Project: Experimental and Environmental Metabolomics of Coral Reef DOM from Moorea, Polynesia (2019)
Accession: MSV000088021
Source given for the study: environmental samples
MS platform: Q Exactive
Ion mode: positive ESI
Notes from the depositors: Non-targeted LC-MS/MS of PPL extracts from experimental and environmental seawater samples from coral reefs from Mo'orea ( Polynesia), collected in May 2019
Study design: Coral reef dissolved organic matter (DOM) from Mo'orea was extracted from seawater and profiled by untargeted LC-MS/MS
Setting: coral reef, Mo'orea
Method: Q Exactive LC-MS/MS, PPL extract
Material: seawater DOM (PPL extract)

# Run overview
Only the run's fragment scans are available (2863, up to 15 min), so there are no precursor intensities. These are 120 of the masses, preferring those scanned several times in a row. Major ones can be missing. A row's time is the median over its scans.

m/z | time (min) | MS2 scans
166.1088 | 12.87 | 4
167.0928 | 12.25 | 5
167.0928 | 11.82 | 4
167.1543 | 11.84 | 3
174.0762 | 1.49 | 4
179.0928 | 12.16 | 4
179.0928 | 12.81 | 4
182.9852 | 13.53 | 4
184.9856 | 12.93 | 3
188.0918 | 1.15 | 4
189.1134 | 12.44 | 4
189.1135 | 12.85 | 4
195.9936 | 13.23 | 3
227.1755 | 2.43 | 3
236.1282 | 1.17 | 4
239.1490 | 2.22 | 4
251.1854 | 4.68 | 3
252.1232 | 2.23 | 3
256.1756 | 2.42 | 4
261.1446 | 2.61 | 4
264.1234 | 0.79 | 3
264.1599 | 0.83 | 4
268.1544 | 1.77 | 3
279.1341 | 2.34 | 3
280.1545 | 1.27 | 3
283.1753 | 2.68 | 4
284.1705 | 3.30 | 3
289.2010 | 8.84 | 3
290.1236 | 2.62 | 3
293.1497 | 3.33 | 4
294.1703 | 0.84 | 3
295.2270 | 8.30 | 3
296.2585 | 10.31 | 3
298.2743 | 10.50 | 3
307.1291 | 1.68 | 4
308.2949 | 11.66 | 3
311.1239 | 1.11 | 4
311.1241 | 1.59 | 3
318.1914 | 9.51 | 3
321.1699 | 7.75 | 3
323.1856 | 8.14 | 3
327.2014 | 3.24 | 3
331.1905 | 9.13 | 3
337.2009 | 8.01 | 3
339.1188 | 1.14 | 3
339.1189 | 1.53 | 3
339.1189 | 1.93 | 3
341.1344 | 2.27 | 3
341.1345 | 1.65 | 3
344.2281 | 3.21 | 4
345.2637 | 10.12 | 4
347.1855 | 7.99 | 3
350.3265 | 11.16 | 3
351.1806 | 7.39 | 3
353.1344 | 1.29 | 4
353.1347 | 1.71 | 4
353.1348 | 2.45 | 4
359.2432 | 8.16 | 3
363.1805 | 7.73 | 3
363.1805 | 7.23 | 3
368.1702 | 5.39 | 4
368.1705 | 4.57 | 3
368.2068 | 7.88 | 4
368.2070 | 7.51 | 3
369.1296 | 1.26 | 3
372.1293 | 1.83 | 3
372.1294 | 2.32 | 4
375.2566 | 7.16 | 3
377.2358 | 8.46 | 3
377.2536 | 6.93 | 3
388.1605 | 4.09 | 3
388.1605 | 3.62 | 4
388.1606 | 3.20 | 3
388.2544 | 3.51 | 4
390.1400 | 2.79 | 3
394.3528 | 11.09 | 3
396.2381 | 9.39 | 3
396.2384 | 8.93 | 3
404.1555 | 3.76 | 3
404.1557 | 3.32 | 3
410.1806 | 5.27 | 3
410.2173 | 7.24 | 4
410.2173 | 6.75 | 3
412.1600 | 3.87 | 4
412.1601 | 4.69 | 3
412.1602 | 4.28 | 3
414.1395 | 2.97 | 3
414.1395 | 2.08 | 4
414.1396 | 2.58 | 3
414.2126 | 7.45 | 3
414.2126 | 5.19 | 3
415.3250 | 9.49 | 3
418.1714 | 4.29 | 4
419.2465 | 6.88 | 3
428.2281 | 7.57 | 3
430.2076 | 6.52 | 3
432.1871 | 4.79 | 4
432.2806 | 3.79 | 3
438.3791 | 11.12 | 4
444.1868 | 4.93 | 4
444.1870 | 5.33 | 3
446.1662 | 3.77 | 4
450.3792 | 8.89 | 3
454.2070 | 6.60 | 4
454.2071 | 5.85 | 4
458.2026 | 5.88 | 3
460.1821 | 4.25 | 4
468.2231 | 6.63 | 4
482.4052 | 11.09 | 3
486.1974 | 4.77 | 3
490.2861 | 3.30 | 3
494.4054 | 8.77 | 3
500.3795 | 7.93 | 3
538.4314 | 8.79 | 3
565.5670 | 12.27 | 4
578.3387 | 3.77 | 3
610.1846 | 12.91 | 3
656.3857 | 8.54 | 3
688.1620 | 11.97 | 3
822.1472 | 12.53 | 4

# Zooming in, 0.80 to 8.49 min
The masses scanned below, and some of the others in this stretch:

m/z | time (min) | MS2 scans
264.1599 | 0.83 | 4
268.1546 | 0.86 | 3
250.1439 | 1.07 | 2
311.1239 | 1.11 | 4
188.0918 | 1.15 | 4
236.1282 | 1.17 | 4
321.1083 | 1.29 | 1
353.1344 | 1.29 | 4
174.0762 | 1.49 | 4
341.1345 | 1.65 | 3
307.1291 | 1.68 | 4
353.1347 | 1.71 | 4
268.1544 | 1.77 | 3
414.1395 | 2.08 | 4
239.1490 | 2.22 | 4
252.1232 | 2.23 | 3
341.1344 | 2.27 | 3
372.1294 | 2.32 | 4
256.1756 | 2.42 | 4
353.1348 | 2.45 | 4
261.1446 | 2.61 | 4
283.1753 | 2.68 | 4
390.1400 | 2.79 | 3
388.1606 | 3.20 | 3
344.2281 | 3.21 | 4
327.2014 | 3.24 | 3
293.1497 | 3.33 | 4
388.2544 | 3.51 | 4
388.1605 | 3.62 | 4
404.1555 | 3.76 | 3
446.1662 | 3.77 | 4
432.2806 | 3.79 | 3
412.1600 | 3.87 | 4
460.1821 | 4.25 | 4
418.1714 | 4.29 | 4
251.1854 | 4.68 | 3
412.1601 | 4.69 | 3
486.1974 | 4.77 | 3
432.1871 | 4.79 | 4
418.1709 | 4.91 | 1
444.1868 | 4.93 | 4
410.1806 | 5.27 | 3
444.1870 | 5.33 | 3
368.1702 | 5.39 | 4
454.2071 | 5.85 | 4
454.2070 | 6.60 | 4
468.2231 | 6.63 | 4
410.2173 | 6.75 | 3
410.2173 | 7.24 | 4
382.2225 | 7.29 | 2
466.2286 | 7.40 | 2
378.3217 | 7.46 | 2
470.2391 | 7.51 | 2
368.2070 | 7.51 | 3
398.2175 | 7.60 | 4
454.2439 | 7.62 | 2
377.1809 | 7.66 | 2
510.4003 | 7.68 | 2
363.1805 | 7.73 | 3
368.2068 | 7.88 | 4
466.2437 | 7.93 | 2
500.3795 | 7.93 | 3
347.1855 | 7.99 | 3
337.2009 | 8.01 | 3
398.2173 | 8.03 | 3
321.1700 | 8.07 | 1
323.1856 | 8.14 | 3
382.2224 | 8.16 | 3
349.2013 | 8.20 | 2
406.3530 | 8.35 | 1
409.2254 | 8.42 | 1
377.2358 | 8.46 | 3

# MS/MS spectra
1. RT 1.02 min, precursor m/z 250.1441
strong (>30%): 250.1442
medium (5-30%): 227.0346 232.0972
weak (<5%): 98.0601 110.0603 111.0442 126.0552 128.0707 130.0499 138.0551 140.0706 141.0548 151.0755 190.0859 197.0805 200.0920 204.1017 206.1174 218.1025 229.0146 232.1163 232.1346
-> Tentative composition C14H20NO3+. (p = 0.79).
Peak assignments: m/z 250.1442 C14H20NO3+ precursor; m/z 206.1174 C12H16NO2+ (loss of C2H4O); m/z 204.1017 C12H14NO2+ (loss of C2H6O); m/z 190.0859 C11H12NO2+ (loss of C3H8O); m/z 151.0755 C9H11O2+ (loss of C5H9NO); m/z 141.0548 C7H9O3+ (loss of C7H11N); m/z 140.0706 C7H10NO2+ (loss of C7H10O); m/z 138.0551 C7H8NO2+ (loss of C7H12O); m/z 130.0499 C5H8NO3+ (loss of C9H12); m/z 128.0707 C6H10NO2+ (loss of C8H10O); m/z 126.0552 C6H8NO2+ (loss of C8H12O); m/z 111.0442 C6H7O2+ (loss of C8H13NO); m/z 110.0603 C6H8NO+ (loss of C8H12O2); m/z 98.0601 C5H8NO+ (loss of C9H12O2)

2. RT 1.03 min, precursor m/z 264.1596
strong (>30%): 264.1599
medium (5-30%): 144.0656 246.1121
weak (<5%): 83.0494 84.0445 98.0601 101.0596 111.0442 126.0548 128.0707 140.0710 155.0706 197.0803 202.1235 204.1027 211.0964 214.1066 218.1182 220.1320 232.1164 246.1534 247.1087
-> Tentative composition C15H22NO3+. (p = 0.65).
Peak assignments: m/z 264.1599 C15H22NO3+ precursor; m/z 218.1182 C13H16NO2+ (loss of C2H6O); m/z 204.1027 C12H14NO2+ (loss of C3H8O); m/z 202.1235 C13H16NO+ (loss of C2H6O2); m/z 155.0706 C8H11O3+ (loss of C7H11N); m/z 144.0656 C6H10NO3+ (loss of C9H12); m/z 140.0710 C7H10NO2+ (loss of C8H12O); m/z 128.0707 C6H10NO2+ (loss of C9H12O); m/z 126.0548 C6H8NO2+ (loss of C9H14O); m/z 111.0442 C6H7O2+ (loss of C9H15NO); m/z 101.0596 C5H9O2+ (loss of C10H13NO); m/z 98.0601 C5H8NO+ (loss of C10H14O2); m/z 84.0445 C4H6NO+ (loss of C11H16O2); m/z 83.0494 C5H7O+ (loss of C10H15NO2)

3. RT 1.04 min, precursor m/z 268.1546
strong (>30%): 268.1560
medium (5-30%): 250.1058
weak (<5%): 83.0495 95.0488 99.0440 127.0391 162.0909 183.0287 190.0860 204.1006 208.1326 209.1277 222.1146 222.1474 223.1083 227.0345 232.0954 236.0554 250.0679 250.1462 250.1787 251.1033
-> C14H22NO4+; most likely C14H21NO4 as [M+H]+. No structure assigned.

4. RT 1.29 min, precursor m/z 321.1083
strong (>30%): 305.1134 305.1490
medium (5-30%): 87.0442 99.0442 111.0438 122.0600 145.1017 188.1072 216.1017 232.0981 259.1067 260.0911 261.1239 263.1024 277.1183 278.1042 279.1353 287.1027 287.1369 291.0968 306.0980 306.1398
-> Tentative composition C15H17N2O6+. This ion alone may not settle the call.

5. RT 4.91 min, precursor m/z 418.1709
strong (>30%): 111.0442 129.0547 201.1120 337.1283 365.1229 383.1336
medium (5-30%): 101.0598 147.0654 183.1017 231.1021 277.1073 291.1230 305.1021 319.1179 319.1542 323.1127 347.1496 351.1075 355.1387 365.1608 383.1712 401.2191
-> C18H28NO10+; most likely C18H24O10 as [M+NH4]+. No structure assigned. (p = 0.89).
Peak assignments: m/z 383.1336 C18H23O9+ (loss of H2O + NH3); m/z 365.1229 C18H21O8+ (loss of 2 H2O + NH3); m/z 355.1387 C17H23O8+ (loss of CH5NO2); m/z 351.1075 C17H19O8+; m/z 337.1283 C17H21O7+; m/z 323.1127 C16H19O7+; m/z 319.1179 C17H19O6+; m/z 305.1021 C16H17O6+; m/z 291.1230 C16H19O5+; m/z 277.1073 C15H17O5+; m/z 201.1120 C10H17O4+; m/z 183.1017 C10H15O3+; m/z 147.0654 C6H11O4+; m/z 129.0547 C6H9O3+; m/z 111.0442 C6H7O2+; m/z 101.0598 C5H9O2+

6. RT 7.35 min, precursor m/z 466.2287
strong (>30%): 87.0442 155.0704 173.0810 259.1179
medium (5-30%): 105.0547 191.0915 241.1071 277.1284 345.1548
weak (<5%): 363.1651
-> Likely CC(O)CC(=O)OC(C)CC(=O)OC(C)CC(=O)OC(C)CC(=O)OC(C)CC(=O)O (C20H32O11, [M+NH4]+). (p = 0.74).
Ranked candidates for C20H32O11 [M+NH4]+: CC(O)CC(=O)OC(C)CC(=O)OC(C)CC(=O)OC(C)CC(=O)OC(C)CC(=O)O, p=0.74; none of these, p=0.26
Peak assignments: m/z 363.1651 C16H27O9+ (loss of C4H9NO2); m/z 345.1548 C16H25O8+ (loss of C4H11NO3); m/z 277.1284 C12H21O7+ (loss of C8H15NO4); m/z 259.1179 C12H19O6+; m/z 241.1071 C12H17O5+; m/z 191.0915 C8H15O5+; m/z 173.0810 C8H13O4+; m/z 155.0704 C8H11O3+; m/z 105.0547 C4H9O3+; m/z 87.0442 C4H7O2+

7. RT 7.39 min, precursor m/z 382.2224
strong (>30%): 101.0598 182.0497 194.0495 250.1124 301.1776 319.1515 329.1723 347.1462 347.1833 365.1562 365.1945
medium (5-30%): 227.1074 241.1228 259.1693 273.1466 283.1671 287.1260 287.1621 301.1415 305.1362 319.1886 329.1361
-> Ion formula C20H32NO6+; adduct and structure open. This scan alone may not settle the call.

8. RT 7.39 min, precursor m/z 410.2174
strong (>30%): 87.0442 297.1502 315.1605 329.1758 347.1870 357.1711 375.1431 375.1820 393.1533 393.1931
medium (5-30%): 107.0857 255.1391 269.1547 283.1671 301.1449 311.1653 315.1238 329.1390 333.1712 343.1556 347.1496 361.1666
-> C21H32NO7+; most likely C21H28O7 as [M+NH4]+. No structure assigned.

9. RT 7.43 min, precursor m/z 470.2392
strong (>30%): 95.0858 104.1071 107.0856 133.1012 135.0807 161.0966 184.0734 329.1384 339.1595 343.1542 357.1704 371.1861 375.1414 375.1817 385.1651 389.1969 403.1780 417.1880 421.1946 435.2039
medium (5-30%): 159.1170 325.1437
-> Small ions: 159.1170 C12H15+, 135.0807 C9H11O+, 133.1012 C10H13+, 107.0856 C8H11+, 104.1071 C5H14NO+, 95.0858 C7H11+. Often a marker: 104.1071 (choline); isomers are possible. Formula: undetermined. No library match.

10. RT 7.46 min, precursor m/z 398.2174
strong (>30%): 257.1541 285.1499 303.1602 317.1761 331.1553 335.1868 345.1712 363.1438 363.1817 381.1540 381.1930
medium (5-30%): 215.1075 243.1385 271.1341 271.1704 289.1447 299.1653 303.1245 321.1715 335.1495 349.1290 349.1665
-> C20H32NO7+; most likely C20H28O7 as [M+NH4]+. No structure assigned.

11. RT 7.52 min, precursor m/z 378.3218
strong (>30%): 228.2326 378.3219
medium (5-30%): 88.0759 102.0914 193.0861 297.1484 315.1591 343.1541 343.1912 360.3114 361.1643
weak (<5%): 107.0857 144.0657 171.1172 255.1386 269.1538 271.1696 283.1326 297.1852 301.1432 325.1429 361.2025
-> Tentatively CCCCCCCCCCN(CCO)CCOCCOCCOCCO or a related isomer (C20H43NO5, [M+H]+). (p = 0.53).
Peak assignments: m/z 378.3219 C20H44NO5+ precursor; m/z 360.3114 C20H42NO4+ (loss of H2O); m/z 228.2326 C14H30NO+ (loss of C6H14O4); m/z 144.0657 C6H10NO3+; m/z 107.0857 C8H11+; m/z 102.0914 C5H12NO+; m/z 88.0759 C4H10NO+

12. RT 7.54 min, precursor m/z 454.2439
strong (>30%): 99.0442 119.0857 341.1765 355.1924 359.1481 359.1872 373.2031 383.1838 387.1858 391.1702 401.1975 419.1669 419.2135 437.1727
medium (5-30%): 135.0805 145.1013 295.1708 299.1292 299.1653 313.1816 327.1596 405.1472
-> Ion formula C23H36NO8+; adduct and structure open.

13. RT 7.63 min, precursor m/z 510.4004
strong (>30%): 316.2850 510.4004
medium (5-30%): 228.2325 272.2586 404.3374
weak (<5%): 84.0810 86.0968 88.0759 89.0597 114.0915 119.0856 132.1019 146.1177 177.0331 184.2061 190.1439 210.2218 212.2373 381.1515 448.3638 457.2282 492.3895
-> C26H56NO8+; most likely C26H55NO8 as [M+H]+. No structure assigned. This scan alone may not settle the call. (p = 0.70).
Ranked candidates for C26H55NO8 [M+H]+: CCCCCCCCCCN(CCOCCOCCOCCO)CCOCCOCCOCCO, p=0.31; none of these, p=0.69
Peak assignments: m/z 510.4004 C26H56NO8+ precursor; m/z 492.3895 C26H54NO7+ (loss of H2O); m/z 448.3638 C24H50NO6+ (loss of C2H6O2); m/z 404.3374 C22H46NO5+ (loss of C4H10O3); m/z 316.2850 C18H38NO3+ (loss of C8H18O5); m/z 272.2586 C16H34NO2+; m/z 228.2325 C14H30NO+; m/z 212.2373 C14H30N+; m/z 210.2218 C14H28N+; m/z 190.1439 C9H20NO3+; m/z 184.2061 C12H26N+; m/z 146.1177 C7H16NO2+; m/z 132.1019 C6H14NO2+; m/z 119.0856 C9H11+; m/z 114.0915 C6H12NO+; m/z 89.0597 C4H9O2+; m/z 88.0759 C4H10NO+; m/z 86.0968 C5H12N+; m/z 84.0810 C5H10N+

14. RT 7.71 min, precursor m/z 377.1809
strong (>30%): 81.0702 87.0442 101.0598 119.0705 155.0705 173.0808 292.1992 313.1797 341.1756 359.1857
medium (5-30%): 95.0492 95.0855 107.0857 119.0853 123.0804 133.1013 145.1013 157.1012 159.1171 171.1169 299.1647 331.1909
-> Tentative composition C17H29O9+. (p = 0.67).
Peak assignments: m/z 173.0808 C8H13O4+; m/z 171.1169 C13H15+; m/z 159.1171 C12H15+; m/z 157.1012 C12H13+; m/z 155.0705 C8H11O3+; m/z 145.1013 C11H13+; m/z 133.1013 C10H13+; m/z 123.0804 C8H11O+; m/z 119.0853 C9H11+; m/z 119.0705 C5H11O3+; m/z 107.0857 C8H11+; m/z 101.0598 C5H9O2+; m/z 95.0855 C7H11+; m/z 95.0492 C6H7O+; m/z 87.0442 C4H7O2+; m/z 81.0702 C6H9+

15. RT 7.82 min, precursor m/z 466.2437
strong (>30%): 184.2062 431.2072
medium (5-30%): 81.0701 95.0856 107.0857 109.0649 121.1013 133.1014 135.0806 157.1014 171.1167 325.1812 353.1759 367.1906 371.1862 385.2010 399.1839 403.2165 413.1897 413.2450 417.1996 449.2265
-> Tentative composition C24H36NO8+. (p = 0.81).
Peak assignments: m/z 431.2072 C24H31O7+ (loss of H2O + NH3); m/z 385.2010 C23H29O5+; m/z 371.1862 C22H27O5+; m/z 367.1906 C23H27O4+; m/z 353.1759 C22H25O4+; m/z 184.2062 C12H26N+; m/z 171.1167 C13H15+; m/z 157.1014 C12H13+; m/z 135.0806 C9H11O+; m/z 133.1014 C10H13+; m/z 121.1013 C9H13+; m/z 109.0649 C7H9O+; m/z 107.0857 C8H11+; m/z 95.0856 C7H11+; m/z 81.0701 C6H9+

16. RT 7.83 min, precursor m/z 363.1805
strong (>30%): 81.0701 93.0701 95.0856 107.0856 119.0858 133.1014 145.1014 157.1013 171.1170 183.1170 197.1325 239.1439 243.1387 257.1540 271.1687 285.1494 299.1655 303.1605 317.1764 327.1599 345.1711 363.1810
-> C20H27O6+; most likely C20H26O6 as [M+H]+. No structure assigned. (p = 0.93).
Peak assignments: m/z 363.1810 C20H27O6+ precursor; m/z 327.1599 C20H23O4+ (loss of 2 H2O); m/z 285.1494 C18H21O3+ (loss of C2H6O3); m/z 271.1687 C18H23O2+ (loss of C2H4O4); m/z 257.1540 C17H21O2+ (loss of C3H6O4); m/z 243.1387 C16H19O2+ (loss of C4H8O4); m/z 239.1439 C17H19O+ (loss of C3H8O5); m/z 197.1325 C15H17+ (loss of C5H10O6); m/z 183.1170 C14H15+ (loss of C6H12O6); m/z 171.1170 C13H15+ (loss of C7H12O6); m/z 157.1013 C12H13+; m/z 145.1014 C11H13+; m/z 133.1014 C10H13+; m/z 119.0858 C9H11+; m/z 107.0856 C8H11+; m/z 95.0856 C7H11+; m/z 93.0701 C7H9+; m/z 81.0701 C6H9+

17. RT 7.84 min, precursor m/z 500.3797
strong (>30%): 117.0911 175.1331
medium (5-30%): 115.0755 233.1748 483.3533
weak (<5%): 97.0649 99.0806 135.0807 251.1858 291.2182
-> Likely PPG (8), CC(O)COC(C)COC(C)COC(C)COC(C)COC(C)COC(C)COC(C)CO (C24H50O9, [M+NH4]+). (p = 0.75).
Ranked candidates for C24H50O9 [M+NH4]+: PPG (8), CC(O)COC(C)COC(C)COC(C)COC(C)COC(C)COC(C)COC(C)CO, p=0.75; OCCCOCCCOCCCOCCCOCCCOCCCOCCCOCCCO, p=0.05; CC(O)COC(C)COC(C)COC(C)COCC(C)OCC(C)OCC(C)OCC(C)O, p=0.04; none of these, p=0.16
Peak assignments: m/z 483.3533 C24H51O9+ (loss of NH3); m/z 233.1748 C12H25O4+; m/z 175.1331 C9H19O3+; m/z 117.0911 C6H13O2+; m/z 115.0755 C6H11O2+; m/z 99.0806 C6H11O+

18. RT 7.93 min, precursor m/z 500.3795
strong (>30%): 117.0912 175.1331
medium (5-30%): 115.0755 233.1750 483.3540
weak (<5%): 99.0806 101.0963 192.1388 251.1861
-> Likely PPG (8), CC(O)COC(C)COC(C)COC(C)COC(C)COC(C)COC(C)COC(C)CO (C24H50O9, [M+NH4]+). (p = 0.77). Likely class: Organooxygen compounds.
Ranked candidates for C24H50O9 [M+NH4]+: PPG (8), CC(O)COC(C)COC(C)COC(C)COC(C)COC(C)COC(C)COC(C)CO, p=0.77; OCCCOCCCOCCCOCCCOCCCOCCCOCCCOCCCO, p=0.05; CC(O)COC(C)COC(C)COC(C)COCC(C)OCC(C)OCC(C)OCC(C)O, p=0.04; none of these, p=0.14
Peak assignments: m/z 483.3540 C24H51O9+ (loss of NH3); m/z 233.1750 C12H25O4+; m/z 175.1331 C9H19O3+; m/z 117.0912 C6H13O2+; m/z 115.0755 C6H11O2+; m/z 99.0806 C6H11O+

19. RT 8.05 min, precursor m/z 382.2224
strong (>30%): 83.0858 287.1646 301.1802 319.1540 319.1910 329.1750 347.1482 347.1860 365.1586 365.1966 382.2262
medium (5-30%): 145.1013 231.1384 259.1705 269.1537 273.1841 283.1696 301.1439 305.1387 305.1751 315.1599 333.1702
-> Mass differences fit NH3 to 365.1966, H2O + NH3 to 347.1860. Formula candidates: C20H32NO6+, score 0.88. The first would be C20H28O6 as [M+NH4]+. Assuming C20H32NO6+: fragment formulas: 365.1966 C20H29O6+, 347.1860 C20H27O5+, 333.1702 C19H25O5+, 329.1750 C20H25O4+, 319.1910 C19H27O4+, 319.1540 C18H23O5+, 315.1599 C19H23O4+, 305.1751 C18H25O4+, 305.1387 C17H21O5+, 301.1802 C19H25O3+, 301.1439 C18H21O4+, 287.1646 C18H23O3+, 283.1696 C19H23O2+, 269.1537 C18H21O2+, 259.1705 C17H23O2+, 231.1384 C15H19O2+, 145.1013 C11H13+, 83.0858 C6H11+. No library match.

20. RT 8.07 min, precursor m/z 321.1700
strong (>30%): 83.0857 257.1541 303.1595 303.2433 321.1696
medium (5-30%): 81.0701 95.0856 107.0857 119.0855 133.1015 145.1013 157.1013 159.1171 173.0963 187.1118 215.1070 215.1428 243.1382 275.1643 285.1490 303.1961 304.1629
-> C18H25O5+; most likely C18H24O5 as [M+H]+. No structure assigned. (p = 0.89).
Peak assignments: m/z 321.1696 C18H25O5+ precursor; m/z 303.1595 C18H23O4+ (loss of H2O); m/z 285.1490 C18H21O3+ (loss of 2 H2O); m/z 275.1643 C17H23O3+ (loss of CH2O2); m/z 257.1541 C17H21O2+ (loss of CH2O2 + H2O); m/z 243.1382 C16H19O2+ (loss of C2H6O3); m/z 215.1428 C15H19O+ (loss of C3H6O4); m/z 215.1070 C14H15O2+ (loss of C4H10O3); m/z 187.1118 C13H15O+ (loss of C5H10O4); m/z 173.0963 C12H13O+ (loss of C6H12O4); m/z 159.1171 C12H15+ (loss of C6H10O5); m/z 157.1013 C12H13+ (loss of C6H12O5); m/z 145.1013 C11H13+ (loss of C7H12O5); m/z 133.1015 C10H13+ (loss of C8H12O5); m/z 119.0855 C9H11+; m/z 107.0857 C8H11+; m/z 95.0856 C7H11+; m/z 83.0857 C6H11+; m/z 81.0701 C6H9+

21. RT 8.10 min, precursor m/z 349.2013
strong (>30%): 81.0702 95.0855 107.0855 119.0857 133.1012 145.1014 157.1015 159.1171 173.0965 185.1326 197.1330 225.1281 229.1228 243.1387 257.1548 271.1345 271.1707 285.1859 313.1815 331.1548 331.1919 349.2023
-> Ion formula C20H29O5+; adduct and structure open. (p = 1.00).
Peak assignments: m/z 349.2023 C20H29O5+ precursor; m/z 285.1859 C19H25O2+ (loss of CH2O2 + H2O); m/z 257.1548 C17H21O2+ (loss of C3H8O3); m/z 243.1387 C16H19O2+ (loss of C4H10O3); m/z 229.1228 C15H17O2+ (loss of C5H12O3); m/z 197.1330 C15H17+ (loss of C5H12O5); m/z 185.1326 C14H17+ (loss of C6H12O5); m/z 173.0965 C12H13O+ (loss of C8H16O4); m/z 159.1171 C12H15+ (loss of C8H14O5); m/z 157.1015 C12H13+ (loss of C8H16O5); m/z 145.1014 C11H13+; m/z 133.1012 C10H13+; m/z 119.0857 C9H11+; m/z 107.0855 C8H11+; m/z 95.0855 C7H11+; m/z 81.0702 C6H9+

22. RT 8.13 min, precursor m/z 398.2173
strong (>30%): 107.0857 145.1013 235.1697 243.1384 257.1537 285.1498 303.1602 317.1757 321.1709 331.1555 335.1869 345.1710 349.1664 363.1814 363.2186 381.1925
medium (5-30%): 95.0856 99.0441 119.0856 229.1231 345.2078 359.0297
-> C20H32NO7+; most likely C20H28O7 as [M+NH4]+. No structure assigned. (p = 0.96).
Peak assignments: m/z 363.1814 C20H27O6+ (loss of H2O + NH3); m/z 345.1710 C20H25O5+ (loss of 2 H2O + NH3); m/z 321.1709 C18H25O5+ (loss of C2H7NO2); m/z 317.1757 C19H25O4+; m/z 303.1602 C18H23O4+; m/z 257.1537 C17H21O2+; m/z 235.1697 C15H23O2+ (loss of C5H9NO5); m/z 145.1013 C11H13+; m/z 119.0856 C9H11+; m/z 107.0857 C8H11+; m/z 99.0441 C5H7O2+; m/z 95.0856 C7H11+

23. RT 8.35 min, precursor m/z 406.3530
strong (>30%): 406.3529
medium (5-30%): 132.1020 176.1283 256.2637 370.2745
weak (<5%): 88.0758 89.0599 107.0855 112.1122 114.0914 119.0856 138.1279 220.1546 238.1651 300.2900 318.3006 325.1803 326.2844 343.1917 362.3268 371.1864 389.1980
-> C22H48NO5+; most likely C22H48NO5 as [M]+. No structure assigned. (p = 0.81). Likely class: Organonitrogen compounds.
Ranked candidates: CCCCCCCCCCCC[N+](CCO)(CCOCCO)CCOCCO as [M]+ (in silico), p=0.10; CCCCCCCCCCCCN(CCO)CCOCCOCCOCCO as [M+H]+, p=0.07; none of these, p=0.83
Peak assignments: m/z 406.3529 C22H48NO5+ precursor; m/z 362.3268 C20H44NO4+ (loss of C2H4O); m/z 318.3006 C18H40NO3+ (loss of C4H8O2); m/z 300.2900 C18H38NO2+ (loss of C4H10O3); m/z 256.2637 C16H34NO+ (loss of C6H14O4); m/z 238.1651 C10H24NO5+ (loss of C12H24); m/z 220.1546 C10H22NO4+ (loss of C12H26O); m/z 176.1283 C8H18NO3+; m/z 138.1279 C9H16N+; m/z 132.1020 C6H14NO2+; m/z 119.0856 C9H11+; m/z 114.0914 C6H12NO+; m/z 112.1122 C7H14N+; m/z 107.0855 C8H11+; m/z 88.0758 C4H10NO+

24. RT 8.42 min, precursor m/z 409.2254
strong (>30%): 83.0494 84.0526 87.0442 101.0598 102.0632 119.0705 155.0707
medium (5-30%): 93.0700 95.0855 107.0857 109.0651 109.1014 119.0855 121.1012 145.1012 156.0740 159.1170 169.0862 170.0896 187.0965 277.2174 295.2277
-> Tentative composition C18H34NO9+. The selected precursor is its M+1 isotope peak. (p = 0.54)

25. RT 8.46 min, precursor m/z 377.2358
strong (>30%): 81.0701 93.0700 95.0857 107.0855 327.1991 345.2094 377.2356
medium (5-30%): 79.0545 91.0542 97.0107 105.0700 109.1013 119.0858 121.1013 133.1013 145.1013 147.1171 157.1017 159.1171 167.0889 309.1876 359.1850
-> Mass differences fit CH4O to 345.2094. Formula candidates: C19H37O5S+, score 0.65. The first would be C19H36O5S as [M+H]+. Assuming C19H37O5S+: fragments: 345.2094 C18H33O4S+, 327.1991 C18H31O3S+, 309.1876 C18H29O2S+, 167.0889 C10H15S+, 159.1171 C12H15+, 157.1017 C12H13+, 147.1171 C11H15+, 145.1013 C11H13+, 133.1013 C10H13+, 121.1013 C9H13+, 119.0858 C9H11+, 109.1013 C8H13+, 107.0855 C8H11+, 105.0700 C8H9+, 97.0107 C5H5S+, 95.0857 C7H11+, 93.0700 C7H9+, 91.0542 C7H7+, 81.0701 C6H9+, 79.0545 C6H7+. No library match.

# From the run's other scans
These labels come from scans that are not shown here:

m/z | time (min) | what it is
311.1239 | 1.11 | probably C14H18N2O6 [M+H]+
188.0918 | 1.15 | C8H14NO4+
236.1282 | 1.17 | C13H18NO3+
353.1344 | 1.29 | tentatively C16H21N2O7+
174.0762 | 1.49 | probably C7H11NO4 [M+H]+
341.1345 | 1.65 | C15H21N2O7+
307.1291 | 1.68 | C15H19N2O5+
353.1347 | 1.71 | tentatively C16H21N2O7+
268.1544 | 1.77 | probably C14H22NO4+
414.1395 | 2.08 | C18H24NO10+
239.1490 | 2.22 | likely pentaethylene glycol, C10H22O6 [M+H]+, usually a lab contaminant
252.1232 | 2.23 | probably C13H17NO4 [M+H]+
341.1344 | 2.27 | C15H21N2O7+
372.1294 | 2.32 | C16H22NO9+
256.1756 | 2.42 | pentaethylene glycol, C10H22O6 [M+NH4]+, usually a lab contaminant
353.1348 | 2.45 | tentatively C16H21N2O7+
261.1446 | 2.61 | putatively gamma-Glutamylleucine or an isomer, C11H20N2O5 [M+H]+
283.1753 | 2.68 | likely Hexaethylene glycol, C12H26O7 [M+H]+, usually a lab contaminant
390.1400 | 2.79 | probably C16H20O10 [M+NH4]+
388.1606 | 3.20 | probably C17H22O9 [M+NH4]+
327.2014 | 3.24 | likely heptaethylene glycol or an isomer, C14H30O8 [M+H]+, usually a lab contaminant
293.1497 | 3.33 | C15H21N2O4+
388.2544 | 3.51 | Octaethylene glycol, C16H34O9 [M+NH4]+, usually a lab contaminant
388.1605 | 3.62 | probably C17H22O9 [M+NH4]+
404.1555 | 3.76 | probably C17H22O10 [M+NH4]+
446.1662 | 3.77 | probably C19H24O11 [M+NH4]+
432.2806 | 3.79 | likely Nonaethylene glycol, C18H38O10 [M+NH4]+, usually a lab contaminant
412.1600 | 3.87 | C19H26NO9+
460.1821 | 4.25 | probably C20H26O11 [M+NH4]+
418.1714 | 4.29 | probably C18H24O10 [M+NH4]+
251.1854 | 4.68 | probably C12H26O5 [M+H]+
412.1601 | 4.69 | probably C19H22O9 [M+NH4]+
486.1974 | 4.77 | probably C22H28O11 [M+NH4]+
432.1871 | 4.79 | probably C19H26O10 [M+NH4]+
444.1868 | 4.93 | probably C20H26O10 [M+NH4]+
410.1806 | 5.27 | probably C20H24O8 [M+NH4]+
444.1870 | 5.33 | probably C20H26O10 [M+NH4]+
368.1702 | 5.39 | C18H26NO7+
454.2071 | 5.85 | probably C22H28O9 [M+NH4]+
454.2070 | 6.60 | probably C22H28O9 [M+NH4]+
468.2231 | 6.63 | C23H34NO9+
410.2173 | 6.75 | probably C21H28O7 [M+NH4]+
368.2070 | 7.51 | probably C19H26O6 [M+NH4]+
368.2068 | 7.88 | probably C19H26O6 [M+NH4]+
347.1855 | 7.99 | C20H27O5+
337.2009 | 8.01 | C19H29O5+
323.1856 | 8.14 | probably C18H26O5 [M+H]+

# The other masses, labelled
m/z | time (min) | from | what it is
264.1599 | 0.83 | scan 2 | tentatively C15H22NO3+
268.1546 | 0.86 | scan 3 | probably C14H21NO4 [M+H]+
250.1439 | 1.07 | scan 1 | tentatively C14H20NO3+
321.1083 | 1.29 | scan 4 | tentatively C15H17N2O6+
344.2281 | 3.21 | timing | probably [M+NH4]+ of the molecule that gives 327.2014 (likely heptaethylene glycol or an isomer), usually a lab contaminant
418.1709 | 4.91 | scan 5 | probably C18H24O10 [M+NH4]+
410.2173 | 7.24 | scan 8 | probably C21H28O7 [M+NH4]+
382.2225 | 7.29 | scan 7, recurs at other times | probably C20H32NO6+ (perhaps background, or a peak's tail)
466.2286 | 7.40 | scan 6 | likely CC(O)CC(=O)OC(C)CC(=O)OC(C)CC(=O)OC(C)CC(=O)OC(C)CC(=O)O, C20H32O11 [M+NH4]+
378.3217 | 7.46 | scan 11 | tentatively CCCCCCCCCCN(CCO)CCOCCOCCOCCO or an isomer, C20H43NO5 [M+H]+, usually a lab contaminant
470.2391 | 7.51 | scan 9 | unknown
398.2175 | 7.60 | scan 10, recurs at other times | probably C20H28O7 [M+NH4]+ (perhaps background, or a peak's tail)
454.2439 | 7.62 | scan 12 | probably C23H36NO8+
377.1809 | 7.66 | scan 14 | tentatively C17H29O9+
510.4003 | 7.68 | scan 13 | probably C26H55NO8 [M+H]+, in a PEG-type series, so probably a contaminant
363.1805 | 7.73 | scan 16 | probably C20H26O6 [M+H]+
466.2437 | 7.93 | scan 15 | tentatively C24H36NO8+
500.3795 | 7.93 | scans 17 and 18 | likely PPG (8), C24H50O9 [M+NH4]+, usually a lab contaminant
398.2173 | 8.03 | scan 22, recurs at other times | probably C20H28O7 [M+NH4]+ (perhaps background, or a peak's tail)
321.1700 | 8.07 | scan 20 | probably C18H24O5 [M+H]+
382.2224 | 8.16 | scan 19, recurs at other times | unknown (perhaps background, or a peak's tail)
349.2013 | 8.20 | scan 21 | C20H29O5+
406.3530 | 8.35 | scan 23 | probably C22H48NO5 [M]+, in a PEG-type series, so probably a contaminant
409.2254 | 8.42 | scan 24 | perhaps an isotope peak of C18H34NO9+
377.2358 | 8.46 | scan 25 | unknown

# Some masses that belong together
- At 3.24 min, 2 masses probably come from one molecule, likely heptaethylene glycol or an isomer (C14H30O8), usually a lab contaminant: 327.2014 [M+H]+ and 344.2281 [M+NH4]+.